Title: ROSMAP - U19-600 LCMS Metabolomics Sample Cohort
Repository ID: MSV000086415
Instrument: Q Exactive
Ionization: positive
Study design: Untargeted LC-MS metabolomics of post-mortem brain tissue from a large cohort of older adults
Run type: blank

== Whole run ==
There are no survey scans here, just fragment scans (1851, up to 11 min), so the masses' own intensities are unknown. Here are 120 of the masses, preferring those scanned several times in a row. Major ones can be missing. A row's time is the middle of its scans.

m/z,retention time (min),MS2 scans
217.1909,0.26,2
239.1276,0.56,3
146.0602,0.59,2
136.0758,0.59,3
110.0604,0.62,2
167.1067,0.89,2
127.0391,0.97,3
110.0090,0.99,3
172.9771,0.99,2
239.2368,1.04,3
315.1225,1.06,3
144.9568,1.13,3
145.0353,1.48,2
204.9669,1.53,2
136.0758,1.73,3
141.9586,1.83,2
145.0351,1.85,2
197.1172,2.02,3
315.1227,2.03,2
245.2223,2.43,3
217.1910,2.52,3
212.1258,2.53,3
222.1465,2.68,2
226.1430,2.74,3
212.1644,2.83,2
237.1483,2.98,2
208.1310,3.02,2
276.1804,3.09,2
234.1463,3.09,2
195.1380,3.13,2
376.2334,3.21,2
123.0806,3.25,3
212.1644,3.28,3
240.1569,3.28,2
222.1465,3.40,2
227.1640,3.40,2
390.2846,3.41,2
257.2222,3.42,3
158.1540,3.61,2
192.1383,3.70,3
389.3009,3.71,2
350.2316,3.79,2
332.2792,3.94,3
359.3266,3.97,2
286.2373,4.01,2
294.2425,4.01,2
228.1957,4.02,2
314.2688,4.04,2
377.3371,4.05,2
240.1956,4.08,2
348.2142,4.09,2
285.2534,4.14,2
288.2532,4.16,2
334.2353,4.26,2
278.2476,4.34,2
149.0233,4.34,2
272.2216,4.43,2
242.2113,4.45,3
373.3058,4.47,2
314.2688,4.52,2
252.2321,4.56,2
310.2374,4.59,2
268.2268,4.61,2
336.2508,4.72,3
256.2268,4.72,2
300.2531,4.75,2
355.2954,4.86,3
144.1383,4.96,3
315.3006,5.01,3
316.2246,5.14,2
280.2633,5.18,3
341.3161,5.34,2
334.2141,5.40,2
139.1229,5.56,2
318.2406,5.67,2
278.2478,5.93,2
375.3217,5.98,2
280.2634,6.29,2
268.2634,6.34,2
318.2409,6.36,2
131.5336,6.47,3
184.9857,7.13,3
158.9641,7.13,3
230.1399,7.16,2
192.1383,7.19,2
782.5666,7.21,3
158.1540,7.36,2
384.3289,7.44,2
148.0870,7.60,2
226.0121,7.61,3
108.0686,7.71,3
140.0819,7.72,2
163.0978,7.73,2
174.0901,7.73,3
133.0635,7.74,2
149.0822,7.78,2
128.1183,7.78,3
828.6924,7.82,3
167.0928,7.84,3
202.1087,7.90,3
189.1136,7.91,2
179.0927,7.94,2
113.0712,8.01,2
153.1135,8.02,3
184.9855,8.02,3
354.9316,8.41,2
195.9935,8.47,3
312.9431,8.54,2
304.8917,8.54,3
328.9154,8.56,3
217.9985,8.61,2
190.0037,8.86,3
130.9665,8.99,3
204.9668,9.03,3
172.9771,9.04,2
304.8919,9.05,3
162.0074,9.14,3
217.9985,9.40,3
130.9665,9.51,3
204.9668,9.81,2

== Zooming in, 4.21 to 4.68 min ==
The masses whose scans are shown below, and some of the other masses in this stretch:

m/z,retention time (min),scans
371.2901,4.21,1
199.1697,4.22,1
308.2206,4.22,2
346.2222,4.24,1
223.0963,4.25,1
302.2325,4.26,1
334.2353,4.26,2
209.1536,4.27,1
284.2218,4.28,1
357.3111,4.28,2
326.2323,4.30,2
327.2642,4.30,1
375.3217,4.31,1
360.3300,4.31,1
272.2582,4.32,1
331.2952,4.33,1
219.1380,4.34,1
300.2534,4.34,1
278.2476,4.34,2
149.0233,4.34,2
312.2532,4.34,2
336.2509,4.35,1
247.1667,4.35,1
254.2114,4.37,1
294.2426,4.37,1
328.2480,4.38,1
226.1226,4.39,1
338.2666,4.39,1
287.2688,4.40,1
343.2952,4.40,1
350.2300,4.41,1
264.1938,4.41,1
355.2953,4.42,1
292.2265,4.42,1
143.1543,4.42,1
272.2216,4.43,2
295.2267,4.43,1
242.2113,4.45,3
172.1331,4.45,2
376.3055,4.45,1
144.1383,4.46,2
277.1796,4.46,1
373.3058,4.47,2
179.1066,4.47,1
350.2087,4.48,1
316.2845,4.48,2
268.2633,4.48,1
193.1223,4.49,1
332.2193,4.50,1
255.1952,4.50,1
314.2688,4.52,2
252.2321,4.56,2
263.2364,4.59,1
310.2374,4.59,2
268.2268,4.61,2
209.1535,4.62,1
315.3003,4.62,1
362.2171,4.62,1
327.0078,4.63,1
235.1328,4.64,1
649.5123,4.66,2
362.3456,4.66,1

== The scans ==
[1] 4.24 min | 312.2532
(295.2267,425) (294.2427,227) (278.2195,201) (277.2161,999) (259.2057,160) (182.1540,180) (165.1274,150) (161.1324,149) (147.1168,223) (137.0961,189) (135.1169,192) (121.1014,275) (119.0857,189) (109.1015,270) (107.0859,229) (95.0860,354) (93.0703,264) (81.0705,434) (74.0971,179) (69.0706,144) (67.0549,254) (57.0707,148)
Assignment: Fragments: 277.2161 C18H29O2+, 81.0705 C6H9+. The ion is C18H34NO3+. Estimated probability 1.00.

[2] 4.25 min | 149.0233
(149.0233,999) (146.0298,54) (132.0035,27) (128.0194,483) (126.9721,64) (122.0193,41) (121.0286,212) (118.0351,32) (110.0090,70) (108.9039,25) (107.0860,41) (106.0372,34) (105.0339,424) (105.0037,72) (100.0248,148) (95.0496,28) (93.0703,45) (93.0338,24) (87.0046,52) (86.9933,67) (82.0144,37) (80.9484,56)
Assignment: Mass differences fit CO to 121.0286, CO2 to 105.0339. The ion is C8H5O3+.

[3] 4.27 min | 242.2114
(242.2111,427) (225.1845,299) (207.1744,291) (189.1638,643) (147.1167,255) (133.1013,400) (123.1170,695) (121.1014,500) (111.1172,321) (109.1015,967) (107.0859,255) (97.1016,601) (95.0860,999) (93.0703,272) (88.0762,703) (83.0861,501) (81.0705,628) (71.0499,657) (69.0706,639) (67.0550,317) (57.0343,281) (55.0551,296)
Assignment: The ion is C14H28NO2+. Estimated probability 0.99.

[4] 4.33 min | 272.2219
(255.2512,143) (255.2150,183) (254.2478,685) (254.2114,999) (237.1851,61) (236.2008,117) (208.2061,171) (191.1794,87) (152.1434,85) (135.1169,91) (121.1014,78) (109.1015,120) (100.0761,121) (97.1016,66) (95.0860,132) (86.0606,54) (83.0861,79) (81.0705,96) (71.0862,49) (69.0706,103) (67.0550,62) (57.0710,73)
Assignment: Mass differences fit H2O to 254.2114, 2 H2O to 236.2008, CH2O2 + H2O to 208.2061. [M+H]+ of C15H29NO3; a weak lead is Gly-C13:0, CCCCCCCCCCCCC(=O)NCC(=O)O or something close to it. Estimated probability 0.54.

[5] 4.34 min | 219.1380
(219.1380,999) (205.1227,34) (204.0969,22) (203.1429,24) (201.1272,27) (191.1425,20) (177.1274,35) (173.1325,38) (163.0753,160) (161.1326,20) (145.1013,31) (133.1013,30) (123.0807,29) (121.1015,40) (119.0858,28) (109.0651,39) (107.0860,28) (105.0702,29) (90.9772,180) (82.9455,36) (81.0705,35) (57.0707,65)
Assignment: Mass differences fit H2O to 201.1272, C2H2O to 177.1274, CH2O2 to 173.1325, C4H8 to 163.0753. The ion is C14H19O2+. Estimated probability 0.98.

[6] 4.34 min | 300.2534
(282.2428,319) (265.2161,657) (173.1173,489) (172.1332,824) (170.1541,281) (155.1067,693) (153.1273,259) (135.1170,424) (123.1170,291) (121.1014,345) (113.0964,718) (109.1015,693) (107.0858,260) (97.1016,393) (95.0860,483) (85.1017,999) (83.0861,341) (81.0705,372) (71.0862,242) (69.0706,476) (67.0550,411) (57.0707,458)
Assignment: Fragment formulas: 172.1332 C9H18NO2+, 113.0964 C7H13O+, 109.1015 C8H13+, 85.1017 C6H13+. The ion is C17H34NO3+. Estimated probability 0.99.

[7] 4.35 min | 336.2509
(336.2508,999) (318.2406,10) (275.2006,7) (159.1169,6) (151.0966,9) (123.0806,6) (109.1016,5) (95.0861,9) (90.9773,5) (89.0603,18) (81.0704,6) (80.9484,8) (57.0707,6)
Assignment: Ion C18H35NNaO3+, likely [M+Na]+ of C18H35NO3; structure open. Estimated probability 0.99. Likely class: Organonitrogen compounds.

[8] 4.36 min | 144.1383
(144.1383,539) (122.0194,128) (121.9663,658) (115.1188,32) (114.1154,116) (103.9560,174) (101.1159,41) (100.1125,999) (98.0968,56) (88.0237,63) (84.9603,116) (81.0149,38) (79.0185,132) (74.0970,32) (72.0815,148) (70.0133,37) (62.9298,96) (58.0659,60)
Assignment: Fragment formulas: 100.1125 C6H14N+, 98.0968 C6H12N+, 72.0815 C4H10N+, 58.0659 C3H8N+. Ion C8H18NO+, likely [M+H]+ of C8H17NO; structure open.

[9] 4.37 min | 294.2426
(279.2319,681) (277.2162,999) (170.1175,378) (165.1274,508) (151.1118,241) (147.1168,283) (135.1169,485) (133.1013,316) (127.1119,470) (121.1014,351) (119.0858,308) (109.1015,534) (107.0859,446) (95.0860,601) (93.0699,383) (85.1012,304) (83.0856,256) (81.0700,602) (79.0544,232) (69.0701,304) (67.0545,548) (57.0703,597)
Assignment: Mass differences fit NH3 to 277.2162. Peaks explained: 277.2162 C18H29O2+, 81.0700 C6H9+. Ion formula probably C18H32NO2+. Estimated probability 0.85.

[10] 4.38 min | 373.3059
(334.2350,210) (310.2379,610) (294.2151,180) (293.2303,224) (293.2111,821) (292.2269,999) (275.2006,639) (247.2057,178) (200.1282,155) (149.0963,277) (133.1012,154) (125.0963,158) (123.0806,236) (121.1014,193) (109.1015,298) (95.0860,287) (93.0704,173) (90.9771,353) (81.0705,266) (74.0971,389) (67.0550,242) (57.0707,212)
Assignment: Ion formula probably C20H41N2O4+. Another ion of the same compound would help confirm this. Estimated probability 0.53.

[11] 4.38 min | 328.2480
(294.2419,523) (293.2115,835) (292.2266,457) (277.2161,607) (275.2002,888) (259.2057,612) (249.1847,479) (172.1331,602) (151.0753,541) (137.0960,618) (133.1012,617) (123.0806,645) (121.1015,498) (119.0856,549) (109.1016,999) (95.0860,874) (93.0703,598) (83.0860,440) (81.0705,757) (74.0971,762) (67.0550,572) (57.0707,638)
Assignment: Mass differences fit H2O + NH3 to 293.2115. Ion formula probably C18H34NO4+. Estimated probability 0.81.

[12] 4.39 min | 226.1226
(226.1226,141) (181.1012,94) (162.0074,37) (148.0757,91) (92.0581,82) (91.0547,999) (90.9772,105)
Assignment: The ion is C15H16NO+. Estimated probability 1.00.

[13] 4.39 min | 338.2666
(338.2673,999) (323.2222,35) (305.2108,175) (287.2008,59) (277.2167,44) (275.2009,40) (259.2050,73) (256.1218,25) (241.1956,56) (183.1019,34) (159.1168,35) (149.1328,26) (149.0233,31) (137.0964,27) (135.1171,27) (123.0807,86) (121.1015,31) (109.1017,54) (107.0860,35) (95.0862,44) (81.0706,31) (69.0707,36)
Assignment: Ion formula probably C18H37NNaO3+. Another ion of the same compound would help confirm this. Estimated probability 0.79.

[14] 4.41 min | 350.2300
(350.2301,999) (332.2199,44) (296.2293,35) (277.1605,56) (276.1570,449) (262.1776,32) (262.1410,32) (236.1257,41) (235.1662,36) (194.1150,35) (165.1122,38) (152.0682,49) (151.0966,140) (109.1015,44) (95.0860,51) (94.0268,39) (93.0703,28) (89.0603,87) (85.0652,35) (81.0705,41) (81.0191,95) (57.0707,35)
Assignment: Assigned product ions: 276.1570 C14H23NNaO3+, 151.0966 C6H15O4+. Ion C18H33NNaO4+, likely [M+Na]+ of C18H33NO4; structure open. Estimated probability 0.93.
Ranked candidates for C18H33NO4 [M+Na]+: 10-nitrooleic acid, CCCCCCCCC(=CCCCCCCCC(=O)O)[N+](=O)[O-]: 0.08; 9-nitrooctadecenoic acid, CCCCCCCCC=C(CCCCCCCC(=O)O)[N+](=O)[O-]: 0.07; not listed: 0.85

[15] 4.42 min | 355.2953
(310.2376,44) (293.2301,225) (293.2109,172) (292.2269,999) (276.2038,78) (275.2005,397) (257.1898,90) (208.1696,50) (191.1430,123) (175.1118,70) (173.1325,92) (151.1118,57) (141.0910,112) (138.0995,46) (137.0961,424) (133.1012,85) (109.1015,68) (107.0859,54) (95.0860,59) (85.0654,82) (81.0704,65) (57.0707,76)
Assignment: Ion formula probably C20H39N2O3+. Another ion of the same compound would help confirm this.

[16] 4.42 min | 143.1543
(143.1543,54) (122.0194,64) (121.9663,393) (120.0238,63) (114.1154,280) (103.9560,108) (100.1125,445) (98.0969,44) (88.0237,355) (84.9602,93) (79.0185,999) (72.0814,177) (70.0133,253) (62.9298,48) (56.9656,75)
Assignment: Ion C8H19N2+, likely [M+H]+ of C8H18N2; structure open. Some main peaks are unassigned, so the spectrum may be mixed.

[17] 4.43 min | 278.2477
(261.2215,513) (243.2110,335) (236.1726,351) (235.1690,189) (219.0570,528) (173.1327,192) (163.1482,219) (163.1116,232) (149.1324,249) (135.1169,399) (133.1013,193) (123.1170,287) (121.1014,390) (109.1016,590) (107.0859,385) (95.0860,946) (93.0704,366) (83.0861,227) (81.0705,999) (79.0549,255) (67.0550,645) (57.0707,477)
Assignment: Assigned product ions: 95.0860 C7H11+, 81.0705 C6H9+. The ion is C18H32NO+. Estimated probability 0.96.

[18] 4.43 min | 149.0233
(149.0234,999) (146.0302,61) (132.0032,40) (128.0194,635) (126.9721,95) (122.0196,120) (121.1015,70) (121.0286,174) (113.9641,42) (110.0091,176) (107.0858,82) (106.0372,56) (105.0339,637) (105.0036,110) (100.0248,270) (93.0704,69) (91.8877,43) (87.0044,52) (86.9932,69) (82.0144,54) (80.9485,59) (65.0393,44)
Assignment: Mass differences fit CO to 121.0286, CO2 to 105.0339. The ion is C8H5O3+.

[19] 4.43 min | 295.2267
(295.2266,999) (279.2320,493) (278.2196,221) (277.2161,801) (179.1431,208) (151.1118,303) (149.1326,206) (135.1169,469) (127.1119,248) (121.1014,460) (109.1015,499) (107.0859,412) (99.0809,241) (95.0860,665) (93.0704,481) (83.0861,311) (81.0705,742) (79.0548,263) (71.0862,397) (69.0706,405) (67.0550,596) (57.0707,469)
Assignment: The ion is C18H31O3+. Estimated probability 1.00.

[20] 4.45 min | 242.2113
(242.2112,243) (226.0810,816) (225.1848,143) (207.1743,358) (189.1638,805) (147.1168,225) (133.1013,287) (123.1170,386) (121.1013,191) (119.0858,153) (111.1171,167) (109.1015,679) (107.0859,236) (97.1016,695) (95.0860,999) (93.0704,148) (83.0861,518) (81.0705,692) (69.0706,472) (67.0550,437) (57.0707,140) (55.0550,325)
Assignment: The ion is C14H28NO2+. Estimated probability 1.00.

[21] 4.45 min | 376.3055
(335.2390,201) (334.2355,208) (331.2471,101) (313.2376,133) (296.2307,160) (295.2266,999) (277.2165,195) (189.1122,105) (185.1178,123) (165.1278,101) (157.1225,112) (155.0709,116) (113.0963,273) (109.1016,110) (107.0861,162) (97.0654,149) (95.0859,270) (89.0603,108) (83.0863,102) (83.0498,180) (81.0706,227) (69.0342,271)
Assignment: Peaks explained: 113.0963 C7H13O+, 95.0859 C7H11+, 69.0342 C4H5O+. Ion C20H42NO5+, likely [M+NH4]+ of C20H38O5; structure open. Estimated probability 0.91.

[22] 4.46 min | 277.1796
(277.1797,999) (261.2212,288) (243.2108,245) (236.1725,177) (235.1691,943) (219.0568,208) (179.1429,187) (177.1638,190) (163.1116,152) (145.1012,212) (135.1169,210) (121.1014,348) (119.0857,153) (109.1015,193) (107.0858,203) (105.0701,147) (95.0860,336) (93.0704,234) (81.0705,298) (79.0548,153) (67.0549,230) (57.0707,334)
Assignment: Peaks explained: 235.1691 C15H23O2+, 95.0860 C7H11+. The ion is C17H25O3+. Estimated probability 0.99.

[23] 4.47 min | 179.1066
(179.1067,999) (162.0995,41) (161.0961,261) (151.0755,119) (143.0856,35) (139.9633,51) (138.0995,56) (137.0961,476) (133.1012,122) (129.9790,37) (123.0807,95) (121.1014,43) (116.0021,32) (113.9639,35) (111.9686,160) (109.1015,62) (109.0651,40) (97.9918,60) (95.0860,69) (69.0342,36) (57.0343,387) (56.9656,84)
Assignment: Ion C11H15O2+, likely [M+H]+ of C11H14O2; structure open. Estimated probability 0.94.

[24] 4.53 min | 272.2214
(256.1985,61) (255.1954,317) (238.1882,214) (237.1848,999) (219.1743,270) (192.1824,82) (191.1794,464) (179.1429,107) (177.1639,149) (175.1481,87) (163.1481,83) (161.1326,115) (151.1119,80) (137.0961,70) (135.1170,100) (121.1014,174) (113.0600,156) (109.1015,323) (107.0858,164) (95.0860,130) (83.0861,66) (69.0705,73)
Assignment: Ion C15H30NO3+, likely [M+NH4]+ of C15H26O3; structure open. Estimated probability 0.99.

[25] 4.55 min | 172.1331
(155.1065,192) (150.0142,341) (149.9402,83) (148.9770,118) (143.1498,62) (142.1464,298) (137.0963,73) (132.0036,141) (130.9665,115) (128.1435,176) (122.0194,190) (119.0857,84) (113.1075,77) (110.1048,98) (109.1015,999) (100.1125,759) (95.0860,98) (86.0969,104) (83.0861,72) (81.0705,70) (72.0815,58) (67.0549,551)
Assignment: The ion is C9H18NO2+. Estimated probability 1.00.

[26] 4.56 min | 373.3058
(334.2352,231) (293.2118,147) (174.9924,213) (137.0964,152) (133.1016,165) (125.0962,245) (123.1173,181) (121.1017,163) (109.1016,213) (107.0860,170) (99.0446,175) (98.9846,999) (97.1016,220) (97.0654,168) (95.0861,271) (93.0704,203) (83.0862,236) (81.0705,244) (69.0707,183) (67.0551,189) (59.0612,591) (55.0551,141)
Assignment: Ion formula probably C20H41N2O4+. Another ion of the same compound would help confirm this. Estimated probability 0.79.

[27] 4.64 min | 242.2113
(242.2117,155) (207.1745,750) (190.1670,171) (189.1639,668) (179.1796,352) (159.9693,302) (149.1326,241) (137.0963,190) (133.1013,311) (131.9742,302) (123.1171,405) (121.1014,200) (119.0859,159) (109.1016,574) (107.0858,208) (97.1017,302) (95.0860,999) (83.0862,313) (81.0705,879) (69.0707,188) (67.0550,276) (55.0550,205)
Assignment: The ion is C14H28NO2+. Estimated probability 1.00.

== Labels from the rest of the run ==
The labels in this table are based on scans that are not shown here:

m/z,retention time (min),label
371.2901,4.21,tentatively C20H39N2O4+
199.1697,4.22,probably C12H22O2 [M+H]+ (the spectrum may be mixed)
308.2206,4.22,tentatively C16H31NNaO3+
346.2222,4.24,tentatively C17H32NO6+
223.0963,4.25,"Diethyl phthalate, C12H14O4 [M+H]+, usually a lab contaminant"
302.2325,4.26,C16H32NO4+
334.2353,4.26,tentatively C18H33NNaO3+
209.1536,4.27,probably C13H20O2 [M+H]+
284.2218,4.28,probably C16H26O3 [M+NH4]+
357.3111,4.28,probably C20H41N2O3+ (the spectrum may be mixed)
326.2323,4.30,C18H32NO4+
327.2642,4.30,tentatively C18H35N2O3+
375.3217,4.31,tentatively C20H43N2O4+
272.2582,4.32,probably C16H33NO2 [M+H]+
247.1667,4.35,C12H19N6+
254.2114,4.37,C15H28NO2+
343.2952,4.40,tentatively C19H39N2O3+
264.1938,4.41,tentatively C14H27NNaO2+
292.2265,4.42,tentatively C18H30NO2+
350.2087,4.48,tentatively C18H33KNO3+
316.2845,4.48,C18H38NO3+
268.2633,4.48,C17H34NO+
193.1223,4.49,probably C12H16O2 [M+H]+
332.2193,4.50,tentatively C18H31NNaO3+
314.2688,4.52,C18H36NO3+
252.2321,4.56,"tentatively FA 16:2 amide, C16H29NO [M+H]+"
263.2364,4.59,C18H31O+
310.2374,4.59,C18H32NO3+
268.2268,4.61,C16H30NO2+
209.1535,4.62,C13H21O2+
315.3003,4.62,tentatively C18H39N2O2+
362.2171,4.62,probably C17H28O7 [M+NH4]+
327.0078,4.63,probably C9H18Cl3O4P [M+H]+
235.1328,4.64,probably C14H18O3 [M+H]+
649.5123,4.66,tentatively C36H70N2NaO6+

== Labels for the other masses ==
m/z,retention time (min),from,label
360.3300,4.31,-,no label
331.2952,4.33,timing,probably [M+NH4]+ of the molecule that gives 336.2509 (C18H35NO3)
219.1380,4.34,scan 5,C14H19O2+
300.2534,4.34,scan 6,C17H34NO3+
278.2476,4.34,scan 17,C18H32NO+
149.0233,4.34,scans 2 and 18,probably C8H5O3+
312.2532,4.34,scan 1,C18H34NO3+
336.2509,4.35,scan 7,probably C18H35NO3 [M+Na]+
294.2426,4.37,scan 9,tentatively C18H32NO2+
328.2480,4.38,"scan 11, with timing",probably [M+H]+ of the molecule that gives 350.2300 (C18H33NO4)
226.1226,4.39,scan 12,C15H16NO+
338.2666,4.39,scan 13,tentatively C18H37NNaO3+
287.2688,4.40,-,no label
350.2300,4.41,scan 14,probably C18H33NO4 [M+Na]+
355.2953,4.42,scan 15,tentatively C20H39N2O3+
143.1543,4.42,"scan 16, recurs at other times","probably C8H18N2 [M+H]+ (the spectrum may be mixed) (perhaps background, or a peak's tail)"
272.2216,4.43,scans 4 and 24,"tentatively Gly-C13:0 or an isomer, C15H29NO3 [M+H]+"
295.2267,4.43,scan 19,C18H31O3+
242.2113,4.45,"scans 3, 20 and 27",C14H28NO2+
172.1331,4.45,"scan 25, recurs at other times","C9H18NO2+ (perhaps background, or a peak's tail)"
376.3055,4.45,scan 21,probably C20H38O5 [M+NH4]+
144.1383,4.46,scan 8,probably C8H17NO [M+H]+
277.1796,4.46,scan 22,C17H25O3+
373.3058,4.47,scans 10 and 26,tentatively C20H41N2O4+
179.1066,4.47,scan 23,probably C11H14O2 [M+H]+
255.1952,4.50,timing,probably [M+H-NH3]+ of the molecule that gives 272.2216 (tentatively Gly-C13:0 or an isomer)
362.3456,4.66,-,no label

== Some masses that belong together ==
- At 4.35 min, 2 masses probably come from one molecule, C18H35NO3: 336.2509 [M+Na]+ and 331.2952 [M+NH4]+.
- At 4.41 min, 2 masses probably come from one molecule, C18H33NO4: 350.2300 [M+Na]+ and 328.2480 [M+H]+.
- At 4.43 min, 2 masses probably come from one molecule, tentatively Gly-C13:0 or an isomer (C15H29NO3): 272.2216 [M+H]+ and 255.1952 [M+H-NH3]+.